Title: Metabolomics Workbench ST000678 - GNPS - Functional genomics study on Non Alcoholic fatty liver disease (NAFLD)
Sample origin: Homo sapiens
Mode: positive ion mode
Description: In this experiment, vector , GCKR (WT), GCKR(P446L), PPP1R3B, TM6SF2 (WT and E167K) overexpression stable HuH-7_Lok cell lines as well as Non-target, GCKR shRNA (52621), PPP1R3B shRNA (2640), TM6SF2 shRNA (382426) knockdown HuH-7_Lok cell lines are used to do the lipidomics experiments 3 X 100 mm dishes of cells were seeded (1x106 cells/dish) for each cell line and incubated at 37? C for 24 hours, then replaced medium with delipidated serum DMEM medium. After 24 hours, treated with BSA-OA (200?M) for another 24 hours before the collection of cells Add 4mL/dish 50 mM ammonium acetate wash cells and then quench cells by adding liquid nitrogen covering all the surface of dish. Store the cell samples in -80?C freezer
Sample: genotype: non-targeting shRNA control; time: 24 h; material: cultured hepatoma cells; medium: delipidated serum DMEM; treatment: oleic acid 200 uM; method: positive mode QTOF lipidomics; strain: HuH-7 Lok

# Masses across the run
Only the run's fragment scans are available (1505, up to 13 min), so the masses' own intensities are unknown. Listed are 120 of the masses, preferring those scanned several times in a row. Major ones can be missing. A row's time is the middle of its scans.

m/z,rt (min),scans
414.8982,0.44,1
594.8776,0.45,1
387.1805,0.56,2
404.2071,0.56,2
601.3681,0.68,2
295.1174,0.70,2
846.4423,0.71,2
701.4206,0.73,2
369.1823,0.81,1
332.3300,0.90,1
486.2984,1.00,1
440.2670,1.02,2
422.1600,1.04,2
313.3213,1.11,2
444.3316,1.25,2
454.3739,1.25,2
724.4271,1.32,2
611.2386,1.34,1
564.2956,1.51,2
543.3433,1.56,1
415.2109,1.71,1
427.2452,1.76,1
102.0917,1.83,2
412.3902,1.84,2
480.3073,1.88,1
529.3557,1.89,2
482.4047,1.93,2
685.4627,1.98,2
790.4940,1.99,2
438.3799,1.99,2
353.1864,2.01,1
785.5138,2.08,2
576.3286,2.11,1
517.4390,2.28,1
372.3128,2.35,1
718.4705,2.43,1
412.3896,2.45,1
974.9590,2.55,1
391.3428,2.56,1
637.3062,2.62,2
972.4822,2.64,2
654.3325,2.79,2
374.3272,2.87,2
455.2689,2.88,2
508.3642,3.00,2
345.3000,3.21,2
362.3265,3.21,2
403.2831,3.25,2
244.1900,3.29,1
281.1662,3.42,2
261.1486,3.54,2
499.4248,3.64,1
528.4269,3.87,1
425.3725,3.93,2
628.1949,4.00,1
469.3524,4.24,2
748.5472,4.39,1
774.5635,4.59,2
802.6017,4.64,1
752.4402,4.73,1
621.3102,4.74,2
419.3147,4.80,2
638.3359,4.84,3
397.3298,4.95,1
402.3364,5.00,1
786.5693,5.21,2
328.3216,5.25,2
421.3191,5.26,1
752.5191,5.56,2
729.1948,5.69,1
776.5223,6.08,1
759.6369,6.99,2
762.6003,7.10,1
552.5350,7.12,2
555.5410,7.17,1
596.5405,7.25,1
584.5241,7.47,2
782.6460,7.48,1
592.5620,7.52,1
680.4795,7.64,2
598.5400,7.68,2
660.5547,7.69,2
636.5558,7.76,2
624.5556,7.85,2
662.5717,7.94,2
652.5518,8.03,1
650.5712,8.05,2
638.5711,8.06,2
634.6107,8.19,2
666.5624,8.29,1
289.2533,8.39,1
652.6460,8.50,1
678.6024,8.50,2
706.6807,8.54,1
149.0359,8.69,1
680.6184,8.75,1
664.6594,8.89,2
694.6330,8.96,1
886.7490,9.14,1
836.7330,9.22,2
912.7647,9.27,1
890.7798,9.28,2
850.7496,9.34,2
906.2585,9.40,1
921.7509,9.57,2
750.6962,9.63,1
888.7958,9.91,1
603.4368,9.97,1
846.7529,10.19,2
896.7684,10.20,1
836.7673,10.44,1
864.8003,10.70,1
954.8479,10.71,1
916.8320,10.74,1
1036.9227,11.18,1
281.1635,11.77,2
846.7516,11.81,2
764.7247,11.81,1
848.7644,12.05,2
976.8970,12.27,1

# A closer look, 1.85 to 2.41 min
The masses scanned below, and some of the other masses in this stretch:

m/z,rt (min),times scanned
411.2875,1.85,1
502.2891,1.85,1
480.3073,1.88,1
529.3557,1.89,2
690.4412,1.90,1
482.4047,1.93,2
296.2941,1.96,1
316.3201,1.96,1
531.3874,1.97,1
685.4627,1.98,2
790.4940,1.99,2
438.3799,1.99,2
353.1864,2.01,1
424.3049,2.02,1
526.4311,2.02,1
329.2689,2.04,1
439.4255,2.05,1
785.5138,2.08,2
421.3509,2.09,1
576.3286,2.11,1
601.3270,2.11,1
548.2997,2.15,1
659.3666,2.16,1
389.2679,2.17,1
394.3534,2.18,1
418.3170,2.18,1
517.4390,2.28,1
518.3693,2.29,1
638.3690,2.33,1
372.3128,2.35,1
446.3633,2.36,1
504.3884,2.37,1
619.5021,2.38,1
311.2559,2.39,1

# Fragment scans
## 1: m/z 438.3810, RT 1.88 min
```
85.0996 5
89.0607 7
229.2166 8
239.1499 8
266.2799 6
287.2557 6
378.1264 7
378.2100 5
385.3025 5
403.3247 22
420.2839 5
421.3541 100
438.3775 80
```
Neutral losses: NH3 to 421.3541. Ion formula probably C23H52NO6+. The call may need more than this one scan.
Ranked candidates for C23H48O6 [M+NH4]+:
  2-[2-[2-[2-(2-tridecoxyethoxy)ethoxy]ethoxy]ethoxy]ethanol, CCCCCCCCCCCCCOCCOCCOCCOCCOCCO, p=0.21
  something else, p=0.79

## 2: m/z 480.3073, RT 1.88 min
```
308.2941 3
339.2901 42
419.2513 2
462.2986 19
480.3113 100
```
[M+H]+ of LPE 18:1, C23H46NO7P (rule-based lipid annotation).

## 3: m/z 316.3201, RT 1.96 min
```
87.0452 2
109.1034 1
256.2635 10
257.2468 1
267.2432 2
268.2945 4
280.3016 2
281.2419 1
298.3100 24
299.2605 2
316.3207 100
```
C19H42NO2+; most likely C19H41NO2 as [M+H]+. No structure assigned.

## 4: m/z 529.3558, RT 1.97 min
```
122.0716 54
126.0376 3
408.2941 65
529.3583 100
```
C30H49N4O2S+; most likely C30H49N4O2S as [M]+. No structure assigned. Likely class: Diazines.
Ranked candidates for C30H49N4O2S [M]+:
  CCCCCCCCC=CCCCCCCCC(=O)OCCc1sc[n+](Cc2cnc(C)nc2N)c1C (in silico), p=0.14
  something else, p=0.86

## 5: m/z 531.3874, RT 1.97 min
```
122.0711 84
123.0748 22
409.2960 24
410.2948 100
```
Ion formula C27H56NaO8+; adduct and structure open. Another ion of the same compound would help confirm this.

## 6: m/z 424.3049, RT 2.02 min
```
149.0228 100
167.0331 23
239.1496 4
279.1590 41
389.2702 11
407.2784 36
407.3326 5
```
C24H42NO5+; most likely C24H38O5 as [M+NH4]+. No structure assigned. Likely class: Benzene and substituted derivatives.

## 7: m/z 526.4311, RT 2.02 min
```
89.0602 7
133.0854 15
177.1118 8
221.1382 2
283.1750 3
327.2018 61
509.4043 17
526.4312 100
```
C27H60NO8+; most likely C27H56O8 as [M+NH4]+. No structure assigned. Likely class: Organooxygen compounds.

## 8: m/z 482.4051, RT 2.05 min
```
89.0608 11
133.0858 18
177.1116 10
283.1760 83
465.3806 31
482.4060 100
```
C25H56NO7+; most likely C25H52O7 as [M+NH4]+. No structure assigned. Likely class: Organooxygen compounds.
Ranked candidates for C25H52O7 [M+NH4]+:
  CCCCCCCCCCCCCOCCOCCOCCOCCOCCOCCO, p=0.22
  CCCCCCCCCCCC(C)OCCOCCOCCOCCOCCOCCO (in silico), p=0.10
  something else, p=0.68

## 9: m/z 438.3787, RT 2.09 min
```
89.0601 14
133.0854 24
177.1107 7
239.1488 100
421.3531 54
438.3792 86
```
C23H52NO6+; most likely C23H48O6 as [M+NH4]+. No structure assigned. Likely class: Organooxygen compounds.
Ranked candidates for C23H48O6 [M+NH4]+:
  2-[2-[2-[2-(2-tridecoxyethoxy)ethoxy]ethoxy]ethoxy]ethanol, CCCCCCCCCCCCCOCCOCCOCCOCCOCCO, p=0.20
  CCCCCCCCCCCC(C)OCCOCCOCCOCCOCCO (in silico), p=0.08
  CC(C)CC(C)CCCC(C)CCOCCOCCOCCOCCOCCO, p=0.03
  something else, p=0.69

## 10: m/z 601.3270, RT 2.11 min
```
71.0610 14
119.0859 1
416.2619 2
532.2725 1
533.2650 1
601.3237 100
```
Fragments with one fitting formula: 119.0859 C9H11+, 71.0610 C3H7N2+. No confident formula. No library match.

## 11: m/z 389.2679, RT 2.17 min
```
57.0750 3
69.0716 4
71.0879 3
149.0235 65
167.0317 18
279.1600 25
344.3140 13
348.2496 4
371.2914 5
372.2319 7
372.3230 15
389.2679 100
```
C24H37O4+; most likely C24H36O4 as [M+H]+. No structure assigned. Likely class: Benzene and substituted derivatives.
Ranked candidates for C24H36O4 [M+H]+:
  4-O-(2-cyclohexylethyl) 1-O-octyl benzene-1,4-dicarboxylate, CCCCCCCCOC(=O)c1ccc(C(=O)OCCC2CCCCC2)cc1, p=0.10
  2-hexadec-15-enoxycarbonylbenzoic acid, C=CCCCCCCCCCCCCCCOC(=O)c1ccccc1C(=O)O, p=0.09
  2-O-(2-ethylcyclohexyl) 1-O-octyl benzene-1,2-dicarboxylate, CCCCCCCCOC(=O)c1ccccc1C(=O)OC1CCCCC1CC, p=0.08
  2-O-(2-cyclohexylethyl) 1-O-octyl benzene-1,2-dicarboxylate, CCCCCCCCOC(=O)c1ccccc1C(=O)OCCC1CCCCC1, p=0.03
  something else, p=0.70

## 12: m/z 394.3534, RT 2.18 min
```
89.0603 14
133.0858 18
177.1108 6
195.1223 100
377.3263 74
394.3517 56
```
C21H48NO5+; most likely C21H44O5 as [M+NH4]+. No structure assigned. Likely class: Organooxygen compounds.
Ranked candidates for C21H44O5 [M+NH4]+:
  2-[2-[2-(2-tridecoxyethoxy)ethoxy]ethoxy]ethanol, CCCCCCCCCCCCCOCCOCCOCCOCCO, p=0.26
  2-[2-[2-[2-(11-methyldodecoxy)ethoxy]ethoxy]ethoxy]ethanol, CC(C)CCCCCCCCCCOCCOCCOCCOCCO, p=0.03
  something else, p=0.71

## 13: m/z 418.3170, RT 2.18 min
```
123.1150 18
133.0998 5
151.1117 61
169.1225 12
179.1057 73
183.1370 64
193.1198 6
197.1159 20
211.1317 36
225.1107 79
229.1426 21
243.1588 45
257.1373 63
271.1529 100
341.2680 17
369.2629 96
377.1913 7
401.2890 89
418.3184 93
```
Candidate ion formulas, none certain: C22H44NO6+, score 0.79. The first would be C22H40O6 as [M+NH4]+. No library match.

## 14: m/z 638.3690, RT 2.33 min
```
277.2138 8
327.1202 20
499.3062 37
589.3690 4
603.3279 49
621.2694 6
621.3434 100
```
Neutral losses: NH3 to 621.3434. No confident formula. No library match.

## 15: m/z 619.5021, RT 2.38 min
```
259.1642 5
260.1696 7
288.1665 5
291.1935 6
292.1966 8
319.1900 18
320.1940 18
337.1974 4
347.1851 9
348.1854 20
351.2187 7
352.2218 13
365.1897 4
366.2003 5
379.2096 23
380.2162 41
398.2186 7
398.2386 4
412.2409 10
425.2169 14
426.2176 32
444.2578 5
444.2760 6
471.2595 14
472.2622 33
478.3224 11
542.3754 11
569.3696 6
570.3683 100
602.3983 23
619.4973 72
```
Ion formula probably C35H68N2NaO5+. Another ion of the same compound would help confirm this. Much of the strong signal is not assigned to this ion.

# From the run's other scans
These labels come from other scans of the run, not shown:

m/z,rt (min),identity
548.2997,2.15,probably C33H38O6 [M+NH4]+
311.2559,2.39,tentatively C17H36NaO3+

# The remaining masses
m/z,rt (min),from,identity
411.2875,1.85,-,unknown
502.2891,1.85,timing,probably [M+Na]+ of the molecule that gives 480.3073 (LPE 18:1)
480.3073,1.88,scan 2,"LPE 18:1, C23H46NO7P [M+H]+"
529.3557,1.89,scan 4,probably C30H49N4O2S [M]+
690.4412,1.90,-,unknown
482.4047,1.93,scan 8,"probably C25H52O7 [M+NH4]+, in a PEG-type series, so probably a contaminant"
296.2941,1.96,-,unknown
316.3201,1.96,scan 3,probably C19H41NO2 [M+H]+
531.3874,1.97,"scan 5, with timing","probably [M+Na]+ of the molecule that gives 526.4311 (C27H56O8), in a PEG-type series, so probably a contaminant"
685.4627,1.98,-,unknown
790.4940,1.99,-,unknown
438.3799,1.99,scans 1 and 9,"probably C23H48O6 [M+NH4]+, in a PEG-type series, so probably a contaminant"
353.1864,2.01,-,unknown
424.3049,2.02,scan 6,probably C24H38O5 [M+NH4]+
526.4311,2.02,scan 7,"probably C27H56O8 [M+NH4]+, in a PEG-type series, so probably a contaminant"
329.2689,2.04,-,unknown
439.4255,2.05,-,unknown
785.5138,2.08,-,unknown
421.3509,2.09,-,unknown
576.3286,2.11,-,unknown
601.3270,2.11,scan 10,unknown
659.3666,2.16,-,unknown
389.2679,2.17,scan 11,probably C24H36O4 [M+H]+
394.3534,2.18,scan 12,"probably C21H44O5 [M+NH4]+, in a PEG-type series, so probably a contaminant"
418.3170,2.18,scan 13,unknown
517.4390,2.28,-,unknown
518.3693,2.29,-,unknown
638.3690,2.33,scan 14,unknown
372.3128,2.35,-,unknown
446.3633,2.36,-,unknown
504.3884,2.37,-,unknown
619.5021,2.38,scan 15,tentatively C35H68N2NaO5+ (the spectrum may be mixed)

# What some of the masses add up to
- At 1.88 min, 2 masses probably come from one molecule, LPE 18:1 (C23H46NO7P): 480.3073 [M+H]+ and 502.2891 [M+Na]+.
- At 2.02 min, 2 masses probably come from one molecule, C27H56O8, in a PEG-type series, so probably a contaminant: 526.4311 [M+NH4]+ and 531.3874 [M+Na]+.